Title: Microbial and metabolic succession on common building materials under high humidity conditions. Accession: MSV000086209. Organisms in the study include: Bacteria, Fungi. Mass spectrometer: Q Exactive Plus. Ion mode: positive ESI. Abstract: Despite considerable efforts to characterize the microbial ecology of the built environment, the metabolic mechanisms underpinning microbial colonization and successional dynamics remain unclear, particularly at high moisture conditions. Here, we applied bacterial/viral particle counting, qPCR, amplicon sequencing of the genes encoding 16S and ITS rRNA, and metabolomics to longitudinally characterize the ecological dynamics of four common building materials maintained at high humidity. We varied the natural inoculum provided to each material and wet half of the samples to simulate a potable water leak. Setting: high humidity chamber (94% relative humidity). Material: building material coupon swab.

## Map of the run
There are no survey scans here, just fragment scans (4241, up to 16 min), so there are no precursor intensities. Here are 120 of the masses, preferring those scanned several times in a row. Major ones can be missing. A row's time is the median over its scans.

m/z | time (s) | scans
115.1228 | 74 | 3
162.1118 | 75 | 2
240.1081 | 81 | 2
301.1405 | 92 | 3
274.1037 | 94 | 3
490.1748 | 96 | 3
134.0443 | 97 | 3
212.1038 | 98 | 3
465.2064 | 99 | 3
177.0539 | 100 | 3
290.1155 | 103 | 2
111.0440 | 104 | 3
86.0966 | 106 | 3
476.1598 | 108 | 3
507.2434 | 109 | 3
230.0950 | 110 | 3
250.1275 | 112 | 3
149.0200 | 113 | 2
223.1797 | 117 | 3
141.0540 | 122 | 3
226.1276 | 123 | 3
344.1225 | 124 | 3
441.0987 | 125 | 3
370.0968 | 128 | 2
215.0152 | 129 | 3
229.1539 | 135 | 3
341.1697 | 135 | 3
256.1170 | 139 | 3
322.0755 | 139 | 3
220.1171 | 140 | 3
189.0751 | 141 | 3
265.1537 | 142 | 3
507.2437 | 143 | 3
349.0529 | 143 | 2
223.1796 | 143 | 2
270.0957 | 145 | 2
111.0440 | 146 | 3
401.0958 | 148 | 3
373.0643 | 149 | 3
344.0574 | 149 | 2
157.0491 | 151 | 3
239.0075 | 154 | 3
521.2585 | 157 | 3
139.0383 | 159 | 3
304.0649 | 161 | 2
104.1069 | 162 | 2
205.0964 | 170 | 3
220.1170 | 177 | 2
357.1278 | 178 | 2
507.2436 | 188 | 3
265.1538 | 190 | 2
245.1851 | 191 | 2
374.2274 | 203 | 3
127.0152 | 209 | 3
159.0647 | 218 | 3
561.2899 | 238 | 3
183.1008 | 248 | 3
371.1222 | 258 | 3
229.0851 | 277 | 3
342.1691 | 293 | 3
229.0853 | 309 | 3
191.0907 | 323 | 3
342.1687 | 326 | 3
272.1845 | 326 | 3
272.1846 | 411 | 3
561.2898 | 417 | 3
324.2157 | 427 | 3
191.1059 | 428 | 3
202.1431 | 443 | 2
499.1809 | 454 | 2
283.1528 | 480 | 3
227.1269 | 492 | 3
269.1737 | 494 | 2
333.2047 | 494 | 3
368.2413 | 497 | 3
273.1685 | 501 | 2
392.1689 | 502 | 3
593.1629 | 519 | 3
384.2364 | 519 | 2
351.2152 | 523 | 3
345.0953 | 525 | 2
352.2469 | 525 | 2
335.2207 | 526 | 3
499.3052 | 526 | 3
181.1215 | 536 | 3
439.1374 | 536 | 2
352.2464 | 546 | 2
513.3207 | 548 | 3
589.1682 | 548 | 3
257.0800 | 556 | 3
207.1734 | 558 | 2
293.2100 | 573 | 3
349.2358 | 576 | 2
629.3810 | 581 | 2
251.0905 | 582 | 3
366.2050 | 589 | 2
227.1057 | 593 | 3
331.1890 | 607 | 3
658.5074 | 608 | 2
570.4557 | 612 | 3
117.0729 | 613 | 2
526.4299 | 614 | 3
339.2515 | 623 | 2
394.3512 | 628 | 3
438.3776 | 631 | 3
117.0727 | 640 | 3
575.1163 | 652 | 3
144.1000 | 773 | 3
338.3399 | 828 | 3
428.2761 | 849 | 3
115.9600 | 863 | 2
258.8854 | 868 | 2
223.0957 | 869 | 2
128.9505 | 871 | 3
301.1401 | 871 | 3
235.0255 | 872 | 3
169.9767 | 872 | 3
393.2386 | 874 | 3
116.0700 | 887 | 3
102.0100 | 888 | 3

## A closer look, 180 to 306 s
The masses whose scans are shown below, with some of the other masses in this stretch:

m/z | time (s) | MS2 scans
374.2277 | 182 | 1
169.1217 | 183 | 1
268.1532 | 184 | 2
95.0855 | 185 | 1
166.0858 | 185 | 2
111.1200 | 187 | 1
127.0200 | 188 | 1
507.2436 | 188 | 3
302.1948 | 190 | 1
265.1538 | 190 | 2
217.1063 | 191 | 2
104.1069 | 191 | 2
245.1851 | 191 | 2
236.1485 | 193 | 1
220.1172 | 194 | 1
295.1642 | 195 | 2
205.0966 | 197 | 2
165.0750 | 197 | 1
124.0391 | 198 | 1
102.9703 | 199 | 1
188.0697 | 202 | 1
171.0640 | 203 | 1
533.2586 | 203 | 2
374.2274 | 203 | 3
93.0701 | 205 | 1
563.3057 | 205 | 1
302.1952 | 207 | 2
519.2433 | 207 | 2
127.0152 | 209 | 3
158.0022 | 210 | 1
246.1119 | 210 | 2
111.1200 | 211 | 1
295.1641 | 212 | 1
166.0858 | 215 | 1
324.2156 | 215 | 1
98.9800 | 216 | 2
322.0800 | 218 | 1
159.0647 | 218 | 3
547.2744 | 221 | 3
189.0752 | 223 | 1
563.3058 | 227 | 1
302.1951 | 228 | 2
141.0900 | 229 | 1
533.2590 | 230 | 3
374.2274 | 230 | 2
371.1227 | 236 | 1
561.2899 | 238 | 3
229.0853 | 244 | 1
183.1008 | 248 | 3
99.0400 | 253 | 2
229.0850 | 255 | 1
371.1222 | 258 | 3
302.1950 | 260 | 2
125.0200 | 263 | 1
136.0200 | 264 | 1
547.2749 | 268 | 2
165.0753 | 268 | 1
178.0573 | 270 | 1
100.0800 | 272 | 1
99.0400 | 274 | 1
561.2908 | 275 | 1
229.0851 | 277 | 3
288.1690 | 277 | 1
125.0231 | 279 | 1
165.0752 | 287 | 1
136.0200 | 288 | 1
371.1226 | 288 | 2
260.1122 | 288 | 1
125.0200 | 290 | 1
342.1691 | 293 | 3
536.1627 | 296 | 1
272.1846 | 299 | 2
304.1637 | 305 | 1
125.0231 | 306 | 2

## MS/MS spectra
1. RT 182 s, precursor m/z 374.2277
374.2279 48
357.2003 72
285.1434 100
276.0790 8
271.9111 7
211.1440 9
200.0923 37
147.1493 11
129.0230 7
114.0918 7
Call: Ion formula probably C17H32N3O6+.
Peak formulas, by exact mass: 374.2279 = C17H32N3O6+ (precursor) | 357.2003 = C17H29N2O6+ loss of NH3 | 285.1434 = C13H21N2O5+ loss of C4H11NO | 211.1440 = C11H19N2O2+ | 200.0923 = C9H14NO4+ | 147.1493 = C7H19N2O+ | 114.0918 = C6H12NO+

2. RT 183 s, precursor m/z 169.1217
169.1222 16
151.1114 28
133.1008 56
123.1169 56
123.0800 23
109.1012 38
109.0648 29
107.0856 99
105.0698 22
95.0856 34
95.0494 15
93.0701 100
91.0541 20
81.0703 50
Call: Composition C10H17O2+; not identified further.
Peak formulas, by exact mass: 169.1222 = C10H17O2+ (precursor) | 151.1114 = C10H15O+ loss of H2O | 133.1008 = C10H13+ loss of 2 H2O | 123.1169 = C9H15+ loss of CH2O2 | 123.0800 = C8H11O+ loss of C2H6O | 109.1012 = C8H13+ loss of C2H4O2 | 109.0648 = C7H9O+ loss of C3H8O | 107.0856 = C8H11+ loss of C2H6O2 | 105.0698 = C8H9+ | 95.0856 = C7H11+ loss of C3H6O2 | 95.0494 = C6H7O+ loss of C4H10O | 93.0701 = C7H9+ loss of C3H8O2 | 91.0541 = C7H7+ | 81.0703 = C6H9+ loss of C4H8O2

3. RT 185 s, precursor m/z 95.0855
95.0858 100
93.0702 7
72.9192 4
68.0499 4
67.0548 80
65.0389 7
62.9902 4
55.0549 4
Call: Composition C7H11+; not identified further.
Peak formulas, by exact mass: 95.0858 = C7H11+ (precursor) | 67.0548 = C5H7+ loss of C2H4 | 65.0389 = C5H5+ loss of C2H6 | 55.0549 = C4H7+ loss of C3H4

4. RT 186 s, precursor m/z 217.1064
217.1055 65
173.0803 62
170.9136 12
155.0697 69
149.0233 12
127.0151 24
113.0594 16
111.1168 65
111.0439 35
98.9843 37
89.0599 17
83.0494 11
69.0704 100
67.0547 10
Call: Ion C10H17O5+, likely [M+H]+ of C10H16O5; structure open.
Peak formulas, by exact mass: 217.1055 = C10H17O5+ (precursor) | 173.0803 = C8H13O4+ loss of C2H4O | 155.0697 = C8H11O3+ loss of C2H6O2 | 113.0594 = C6H9O2+ | 111.1168 = C8H15+ | 111.0439 = C6H7O2+ | 89.0599 = C4H9O2+ | 83.0494 = C5H7O+ | 69.0704 = C5H9+ | 67.0547 = C5H7+

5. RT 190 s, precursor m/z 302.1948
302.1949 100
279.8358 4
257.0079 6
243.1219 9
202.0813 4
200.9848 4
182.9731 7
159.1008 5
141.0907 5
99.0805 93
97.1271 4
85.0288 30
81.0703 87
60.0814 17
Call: Ion C15H28NO5+, likely [M+H]+ of C15H27NO5; structure open.
Peak formulas, by exact mass: 302.1949 = C15H28NO5+ (precursor) | 243.1219 = C12H19O5+ loss of C3H9N | 159.1008 = C8H15O3+ | 141.0907 = C8H13O2+ | 99.0805 = C6H11O+ | 85.0288 = C4H5O2+ | 81.0703 = C6H9+ | 60.0814 = C3H10N+
Ranked candidates for C15H27NO5 [M+H]+: CC1CCCC(CC(=O)OC(CC(=O)[O-])C[N+](C)(C)C)O1 (in silico): 0.12 | CCC1CCC(CC(=O)OC(CC(=O)[O-])C[N+](C)(C)C)O1 (in silico): 0.03 | other: 0.85

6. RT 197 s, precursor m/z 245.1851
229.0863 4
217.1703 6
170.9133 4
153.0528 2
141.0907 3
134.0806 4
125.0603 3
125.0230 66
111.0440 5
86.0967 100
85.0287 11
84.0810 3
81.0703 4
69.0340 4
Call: Ion C12H25N2O3+, likely [M+H]+ of C12H24N2O3; structure open. Likely class: Carboxylic acids and derivatives.
Peak formulas, by exact mass: 134.0806 = C5H12NO3+ | 125.0230 = C6H5O3+ | 111.0440 = C6H7O2+ | 86.0967 = C5H12N+ | 85.0287 = C4H5O2+
Ranked candidates for C12H24N2O3 [M+H]+: Isoleucylisoleucine, CCC(C)C(N)C(=O)NC(C(=O)O)C(C)CC: 0.06 | Leucylleucine, CC(C)CC(N)C(=O)NC(CC(C)C)C(=O)O: 0.04 | other: 0.90

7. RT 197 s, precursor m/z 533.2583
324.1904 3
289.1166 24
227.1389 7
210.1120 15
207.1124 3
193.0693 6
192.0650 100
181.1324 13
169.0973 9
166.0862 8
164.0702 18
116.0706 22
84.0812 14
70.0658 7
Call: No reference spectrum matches. Formula: undetermined. Low-mass fragments fit 169.0973 C8H13N2O2+, 116.0706 C5H10NO2+, 84.0812 C5H10N+.

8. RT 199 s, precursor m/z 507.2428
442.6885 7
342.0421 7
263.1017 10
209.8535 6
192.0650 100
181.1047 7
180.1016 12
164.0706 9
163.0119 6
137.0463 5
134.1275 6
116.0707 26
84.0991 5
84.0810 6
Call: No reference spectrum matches. Ranked ion formulas (unconfirmed): C24H35N4O8+, score 0.13. Low-mass fragments fit 116.0707 C5H10NO2+, 84.0810 C5H10N+.

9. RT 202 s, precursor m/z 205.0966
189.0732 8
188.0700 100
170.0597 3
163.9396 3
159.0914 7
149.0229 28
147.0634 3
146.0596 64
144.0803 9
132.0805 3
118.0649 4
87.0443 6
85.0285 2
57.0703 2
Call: Putatively Tryptophan (C11H12N2O2, [M+H]+): c12ccccc1c(CC(N)C(=O)O)c[nH]2 The isomer O=C(O)CNCc1c[nH]c2ccccc12 fits about as well. (Indoles and derivatives).
Peak formulas, by exact mass: 188.0700 = C11H10NO2+ loss of NH3 | 170.0597 = C11H8NO+ loss of H2O + NH3 | 159.0914 = C10H11N2+ loss of CH2O2 | 146.0596 = C9H8NO+ loss of C2H5NO | 144.0803 = C10H10N+ loss of CH3NO2 | 132.0805 = C9H10N+ loss of C2H3NO2 | 118.0649 = C8H8N+ loss of C3H5NO2

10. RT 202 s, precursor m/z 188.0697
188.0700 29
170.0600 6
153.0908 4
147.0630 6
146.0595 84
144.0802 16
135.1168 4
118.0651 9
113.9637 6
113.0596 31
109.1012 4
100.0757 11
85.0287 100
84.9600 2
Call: Composition C11H10NO2+; not identified further. Possibly formed in the source.
Peak formulas, by exact mass: 188.0700 = C11H10NO2+ (precursor) | 170.0600 = C11H8NO+ loss of H2O | 146.0595 = C9H8NO+ loss of C2H2O | 144.0802 = C10H10N+ loss of CO2 | 118.0651 = C8H8N+ loss of C3H2O2 | 85.0287 = C4H5O2+

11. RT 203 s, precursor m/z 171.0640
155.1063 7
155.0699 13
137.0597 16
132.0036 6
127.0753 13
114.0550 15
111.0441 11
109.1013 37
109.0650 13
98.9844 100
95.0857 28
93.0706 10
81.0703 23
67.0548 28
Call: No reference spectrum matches. Formula: undetermined. Losses from the precursor: CO2 to 127.0753, C2H4O2 to 111.0441. Low-mass fragments fit 155.0699 C8H11O3+, 127.0753 C7H11O2+, 114.0550 C5H8NO2+, 111.0441 C6H7O2+, 109.0650 C7H9O+, 95.0857 C7H11+, 81.0703 C6H9+, 67.0548 C5H7+.

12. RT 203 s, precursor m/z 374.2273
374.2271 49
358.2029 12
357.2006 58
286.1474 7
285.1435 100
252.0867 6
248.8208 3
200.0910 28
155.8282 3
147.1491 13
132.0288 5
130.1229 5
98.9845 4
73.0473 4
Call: Ion formula probably C17H32N3O6+.
Peak formulas, by exact mass: 374.2271 = C17H32N3O6+ (precursor) | 357.2006 = C17H29N2O6+ loss of NH3 | 285.1435 = C13H21N2O5+ loss of C4H11NO | 200.0910 = C9H14NO4+ | 147.1491 = C7H19N2O+ | 132.0288 = C4H6NO4+ | 130.1229 = C7H16NO+

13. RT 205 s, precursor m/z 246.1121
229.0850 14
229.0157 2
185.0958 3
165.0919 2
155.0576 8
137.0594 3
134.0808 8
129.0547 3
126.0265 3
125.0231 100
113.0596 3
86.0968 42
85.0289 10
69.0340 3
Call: Composition C14H16NO3+; not identified further. Likely class: Kavalactones.
Peak formulas, by exact mass: 229.0850 = C14H13O3+ loss of NH3 | 125.0231 = C6H5O3+ | 85.0289 = C4H5O2+

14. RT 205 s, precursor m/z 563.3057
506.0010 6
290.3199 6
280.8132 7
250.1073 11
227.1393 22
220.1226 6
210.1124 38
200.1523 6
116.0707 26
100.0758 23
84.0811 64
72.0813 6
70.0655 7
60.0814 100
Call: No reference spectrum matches. Ranked ion formulas (unconfirmed): C28H43N4O8+, score 0.10. Low-mass fragments fit 116.0707 C5H10NO2+, 100.0758 C5H10NO+, 84.0811 C5H10N+, 72.0813 C4H10N+, 70.0655 C4H8N+, 60.0814 C3H10N+. Often a marker: 84.0811 (lysine or pipecolate immonium); isomers are possible.

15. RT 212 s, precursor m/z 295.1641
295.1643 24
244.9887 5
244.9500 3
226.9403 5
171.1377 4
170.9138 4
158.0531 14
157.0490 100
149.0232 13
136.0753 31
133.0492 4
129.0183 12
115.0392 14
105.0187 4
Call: Ion formula probably C15H23N2O4+.
Peak formulas, by exact mass: 295.1643 = C15H23N2O4+ (precursor) | 171.1377 = C10H19O2+ | 157.0490 = C7H9O4+ | 149.0232 = C8H5O3+ | 136.0753 = C8H10NO+ | 133.0492 = C5H9O4+ | 129.0183 = C5H5O4+ | 115.0392 = C5H7O3+
Ranked candidates for C15H22N2O4 [M+H]+: H-Tyr-Ile-OH, CCC(C)C(NC(=O)C(N)Cc1ccc(O)cc1)C(=O)O: 0.10 | H-Tyr-Leu-OH, CC(C)CC(NC(=O)C(N)Cc1ccc(O)cc1)C(=O)O: 0.09 | other: 0.81

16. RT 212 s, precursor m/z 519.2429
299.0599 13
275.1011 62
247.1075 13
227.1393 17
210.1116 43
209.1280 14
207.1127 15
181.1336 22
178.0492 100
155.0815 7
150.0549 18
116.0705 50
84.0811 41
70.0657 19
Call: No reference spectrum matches. Ranked ion formulas (unconfirmed): C25H35N4O8+, score 0.09. Low-mass fragments fit 155.0815 C7H11N2O2+, 116.0705 C5H10NO2+, 84.0811 C5H10N+, 70.0657 C4H8N+. Often a marker: 84.0811 (lysine or pipecolate immonium), 70.0657 (proline immonium); isomers are possible.

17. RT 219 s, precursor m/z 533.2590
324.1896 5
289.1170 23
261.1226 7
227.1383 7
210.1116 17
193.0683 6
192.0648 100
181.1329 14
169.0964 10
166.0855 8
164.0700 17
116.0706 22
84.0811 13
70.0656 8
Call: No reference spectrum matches. Ranked ion formulas (unconfirmed): C26H37N4O8+, score 0.09. Low-mass fragments fit 116.0706 C5H10NO2+, 84.0811 C5H10N+, 70.0656 C4H8N+.

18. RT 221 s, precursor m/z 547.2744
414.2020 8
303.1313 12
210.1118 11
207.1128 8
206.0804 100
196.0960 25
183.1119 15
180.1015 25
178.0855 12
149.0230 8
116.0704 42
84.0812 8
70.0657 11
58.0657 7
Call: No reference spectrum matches. Ranked ion formulas (unconfirmed): C27H39N4O8+, score 0.08. Low-mass fragments fit 116.0704 C5H10NO2+, 84.0812 C5H10N+, 70.0657 C4H8N+, 58.0657 C3H8N+.

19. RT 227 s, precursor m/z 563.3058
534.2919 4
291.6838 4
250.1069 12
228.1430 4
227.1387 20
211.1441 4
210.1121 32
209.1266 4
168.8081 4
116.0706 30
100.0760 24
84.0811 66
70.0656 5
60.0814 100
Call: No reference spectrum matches. Formula: undetermined. Low-mass fragments fit 116.0706 C5H10NO2+, 100.0760 C5H10NO+, 84.0811 C5H10N+, 70.0656 C4H8N+, 60.0814 C3H10N+. Often a marker: 84.0811 (lysine or pipecolate immonium); isomers are possible.

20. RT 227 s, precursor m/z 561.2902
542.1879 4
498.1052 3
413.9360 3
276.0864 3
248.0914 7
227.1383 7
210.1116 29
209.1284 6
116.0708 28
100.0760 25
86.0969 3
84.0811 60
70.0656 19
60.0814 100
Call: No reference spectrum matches. Ranked ion formulas (unconfirmed): C28H41N4O8+, score 0.09. Low-mass fragments fit 116.0708 C5H10NO2+, 100.0760 C5H10NO+, 84.0811 C5H10N+, 70.0656 C4H8N+, 60.0814 C3H10N+. Often a marker: 84.0811 (lysine or pipecolate immonium), 70.0656 (proline immonium); isomers are possible.

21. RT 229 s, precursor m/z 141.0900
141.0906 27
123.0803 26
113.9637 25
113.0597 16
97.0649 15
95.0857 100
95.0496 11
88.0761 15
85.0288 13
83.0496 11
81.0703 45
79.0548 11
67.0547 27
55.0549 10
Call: Ion C8H13O2+, likely [M+H]+ of C8H12O2; structure open.
Peak formulas, by exact mass: 141.0906 = C8H13O2+ (precursor) | 123.0803 = C8H11O+ loss of H2O | 113.0597 = C6H9O2+ loss of C2H4 | 97.0649 = C6H9O+ loss of C2H4O | 95.0857 = C7H11+ loss of CH2O2 | 95.0496 = C6H7O+ loss of C2H6O | 85.0288 = C4H5O2+ loss of C4H8 | 83.0496 = C5H7O+ loss of C3H6O | 81.0703 = C6H9+ loss of C2H4O2 | 79.0548 = C6H7+ loss of C2H6O2 | 67.0547 = C5H7+ loss of C3H6O2 | 55.0549 = C4H7+ loss of C4H6O2

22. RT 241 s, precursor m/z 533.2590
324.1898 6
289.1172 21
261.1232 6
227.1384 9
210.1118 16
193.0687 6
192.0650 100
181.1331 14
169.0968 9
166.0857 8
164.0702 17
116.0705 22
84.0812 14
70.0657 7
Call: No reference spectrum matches. Ranked ion formulas (unconfirmed): C26H37N4O8+, score 0.11. Low-mass fragments fit 169.0968 C8H13N2O2+, 116.0705 C5H10NO2+, 84.0812 C5H10N+, 70.0657 C4H8N+.

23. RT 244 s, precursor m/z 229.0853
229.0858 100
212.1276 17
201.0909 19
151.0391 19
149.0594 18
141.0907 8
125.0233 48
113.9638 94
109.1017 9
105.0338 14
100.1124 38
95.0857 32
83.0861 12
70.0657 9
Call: Composition C14H13O3+; not identified further. This scan alone may not settle the call.

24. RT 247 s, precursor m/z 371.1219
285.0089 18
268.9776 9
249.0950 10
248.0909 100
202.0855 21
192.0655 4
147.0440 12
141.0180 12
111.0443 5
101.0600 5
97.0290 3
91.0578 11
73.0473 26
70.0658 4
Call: Composition C19H19N2O6+; not identified further. Likely class: Carboxylic acids and derivatives.
Peak formulas, by exact mass: 248.0909 = C13H14NO4+ | 202.0855 = C12H12NO2+ | 147.0440 = C9H7O2+ | 141.0180 = C6H5O4+ | 111.0443 = C6H7O2+ | 101.0600 = C5H9O2+ | 70.0658 = C4H8N+

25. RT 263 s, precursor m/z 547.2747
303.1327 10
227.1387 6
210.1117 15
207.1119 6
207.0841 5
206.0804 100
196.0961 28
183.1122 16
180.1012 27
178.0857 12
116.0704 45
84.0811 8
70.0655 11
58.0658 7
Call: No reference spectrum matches. Formula: undetermined. Low-mass fragments fit 116.0704 C5H10NO2+, 84.0811 C5H10N+, 70.0655 C4H8N+, 58.0658 C3H8N+.

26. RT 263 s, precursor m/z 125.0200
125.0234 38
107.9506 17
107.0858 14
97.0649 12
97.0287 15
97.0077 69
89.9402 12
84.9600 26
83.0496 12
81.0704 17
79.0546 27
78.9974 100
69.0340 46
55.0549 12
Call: Ion formula probably C6H5O3+. Some main peaks are unassigned, so the spectrum may be mixed.

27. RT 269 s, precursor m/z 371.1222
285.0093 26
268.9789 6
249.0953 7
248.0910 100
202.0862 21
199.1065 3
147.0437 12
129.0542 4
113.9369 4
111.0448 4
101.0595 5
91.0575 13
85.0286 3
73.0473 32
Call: Composition C19H19N2O6+; not identified further. Likely class: Carboxylic acids and derivatives.
Peak formulas, by exact mass: 248.0910 = C13H14NO4+ | 202.0862 = C12H12NO2+ | 147.0437 = C9H7O2+ | 129.0542 = C6H9O3+ | 111.0448 = C6H7O2+ | 101.0595 = C5H9O2+

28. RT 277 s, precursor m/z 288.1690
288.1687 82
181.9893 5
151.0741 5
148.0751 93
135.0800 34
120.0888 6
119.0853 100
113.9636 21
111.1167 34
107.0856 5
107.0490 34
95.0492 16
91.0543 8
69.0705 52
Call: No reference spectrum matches. Ranked ion formulas (unconfirmed): C16H22N3O2+, score 0.30. Low-mass fragments fit 119.0853 C9H11+, 111.1167 C8H15+, 107.0490 C7H7O+, 95.0492 C6H7O+, 91.0543 C7H7+, 69.0705 C5H9+.

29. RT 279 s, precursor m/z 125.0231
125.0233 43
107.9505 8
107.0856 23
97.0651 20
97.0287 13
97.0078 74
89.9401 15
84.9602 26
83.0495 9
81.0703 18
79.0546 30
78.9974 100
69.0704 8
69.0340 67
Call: Ion formula probably C6H5O3+. Some main peaks are unassigned, so the spectrum may be mixed.

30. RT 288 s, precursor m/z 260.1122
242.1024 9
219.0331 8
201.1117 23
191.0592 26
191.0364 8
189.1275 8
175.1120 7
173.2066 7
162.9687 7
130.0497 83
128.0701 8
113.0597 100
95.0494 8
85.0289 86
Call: Composition C11H18NO6+; not identified further. Likely class: Carboxylic acids and derivatives.
Peak formulas, by exact mass: 242.1024 = C11H16NO5+ loss of H2O | 201.1117 = C10H17O4+ loss of CHNO2 | 130.0497 = C5H8NO3+ | 128.0701 = C6H10NO2+ | 113.0597 = C6H9O2+ | 95.0494 = C6H7O+ | 85.0289 = C4H5O2+
Ranked candidates for C11H17NO6 [M+H]+: CC(=O)CCCC(=O)NC(CCC(=O)O)C(=O)O (in silico): 0.06 | CC(=CC(=O)NC(CCC(=O)O)C(=O)O)CCO (in silico): 0.06 | other: 0.88

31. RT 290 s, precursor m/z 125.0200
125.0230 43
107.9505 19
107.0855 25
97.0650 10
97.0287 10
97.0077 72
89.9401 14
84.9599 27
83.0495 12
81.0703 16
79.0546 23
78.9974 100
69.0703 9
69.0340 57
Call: Ion formula probably C6H5O3+. Some main peaks are unassigned, so the spectrum may be mixed.

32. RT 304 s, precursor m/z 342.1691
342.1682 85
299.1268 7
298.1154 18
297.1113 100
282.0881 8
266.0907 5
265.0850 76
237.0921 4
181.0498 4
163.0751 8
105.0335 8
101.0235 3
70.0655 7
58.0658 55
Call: Composition C20H24NO4+; not identified further. Likely class: Aporphines.
Peak formulas, by exact mass: 342.1682 = C20H24NO4+ (precursor) | 299.1268 = C18H19O4+ loss of C2H5N | 297.1113 = C18H17O4+ loss of C2H7N | 265.0850 = C17H13O3+ | 163.0751 = C10H11O2+ | 105.0335 = C7H5O+ | 70.0655 = C4H8N+ | 58.0658 = C3H8N+

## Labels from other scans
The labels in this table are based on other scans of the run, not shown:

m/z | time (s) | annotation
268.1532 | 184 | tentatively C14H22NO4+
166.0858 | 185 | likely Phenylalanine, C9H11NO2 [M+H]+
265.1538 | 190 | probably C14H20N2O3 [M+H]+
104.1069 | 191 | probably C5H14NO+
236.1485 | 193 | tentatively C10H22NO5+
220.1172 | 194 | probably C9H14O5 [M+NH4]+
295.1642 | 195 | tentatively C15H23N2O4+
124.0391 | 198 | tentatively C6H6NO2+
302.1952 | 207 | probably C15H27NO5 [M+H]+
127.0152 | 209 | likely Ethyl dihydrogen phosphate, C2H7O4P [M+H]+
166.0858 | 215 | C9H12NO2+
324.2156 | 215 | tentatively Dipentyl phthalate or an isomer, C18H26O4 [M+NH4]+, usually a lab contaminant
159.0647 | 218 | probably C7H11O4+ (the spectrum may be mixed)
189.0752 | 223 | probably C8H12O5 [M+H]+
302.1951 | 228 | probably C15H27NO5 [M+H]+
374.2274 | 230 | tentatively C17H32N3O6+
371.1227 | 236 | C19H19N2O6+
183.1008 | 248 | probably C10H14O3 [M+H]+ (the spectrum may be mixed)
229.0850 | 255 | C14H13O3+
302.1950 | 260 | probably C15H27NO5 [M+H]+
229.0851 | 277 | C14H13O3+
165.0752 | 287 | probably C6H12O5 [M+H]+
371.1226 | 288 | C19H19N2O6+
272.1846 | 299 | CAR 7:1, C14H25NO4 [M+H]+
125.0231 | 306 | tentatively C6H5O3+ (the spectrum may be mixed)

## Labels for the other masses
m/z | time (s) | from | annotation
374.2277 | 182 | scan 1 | tentatively C17H32N3O6+
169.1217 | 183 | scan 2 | C10H17O2+
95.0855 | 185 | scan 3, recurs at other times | C7H11+ (perhaps background, or a peak's tail)
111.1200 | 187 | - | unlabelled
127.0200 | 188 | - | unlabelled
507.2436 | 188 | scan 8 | unlabelled
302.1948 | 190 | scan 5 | probably C15H27NO5 [M+H]+
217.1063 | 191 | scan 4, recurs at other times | probably C10H16O5 [M+H]+ (perhaps background, or a peak's tail)
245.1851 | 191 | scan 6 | probably C12H24N2O3 [M+H]+
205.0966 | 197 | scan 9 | putatively Tryptophan or an isomer, C11H12N2O2 [M+H]+
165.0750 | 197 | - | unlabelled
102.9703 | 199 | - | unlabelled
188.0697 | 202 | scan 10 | C11H10NO2+
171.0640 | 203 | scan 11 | unlabelled
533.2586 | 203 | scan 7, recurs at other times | unlabelled (perhaps background, or a peak's tail)
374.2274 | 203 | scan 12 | tentatively C17H32N3O6+
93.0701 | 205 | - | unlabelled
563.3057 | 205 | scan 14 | unlabelled
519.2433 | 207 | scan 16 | unlabelled
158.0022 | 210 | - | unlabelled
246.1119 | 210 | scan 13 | C14H16NO3+
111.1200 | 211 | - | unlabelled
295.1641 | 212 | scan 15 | tentatively C15H23N2O4+
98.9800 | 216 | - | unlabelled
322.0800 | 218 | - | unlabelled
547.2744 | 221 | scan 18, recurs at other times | unlabelled (perhaps background, or a peak's tail)
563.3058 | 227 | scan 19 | unlabelled
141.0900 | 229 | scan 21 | probably C8H12O2 [M+H]+
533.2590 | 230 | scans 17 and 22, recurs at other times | unlabelled (perhaps background, or a peak's tail)
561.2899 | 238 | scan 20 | unlabelled
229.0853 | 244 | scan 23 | probably C14H13O3+
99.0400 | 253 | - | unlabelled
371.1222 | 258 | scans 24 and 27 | C19H19N2O6+
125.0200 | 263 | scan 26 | tentatively C6H5O3+ (the spectrum may be mixed)
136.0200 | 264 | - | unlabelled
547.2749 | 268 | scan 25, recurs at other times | unlabelled (perhaps background, or a peak's tail)
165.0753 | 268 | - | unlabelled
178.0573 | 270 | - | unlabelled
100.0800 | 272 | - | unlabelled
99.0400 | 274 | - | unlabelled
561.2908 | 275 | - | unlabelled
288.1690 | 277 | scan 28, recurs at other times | unlabelled (perhaps background, or a peak's tail)
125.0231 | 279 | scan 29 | tentatively C6H5O3+ (the spectrum may be mixed)
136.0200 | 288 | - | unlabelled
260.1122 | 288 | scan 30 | C11H18NO6+
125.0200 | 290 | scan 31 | tentatively C6H5O3+ (the spectrum may be mixed)
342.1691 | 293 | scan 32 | C20H24NO4+
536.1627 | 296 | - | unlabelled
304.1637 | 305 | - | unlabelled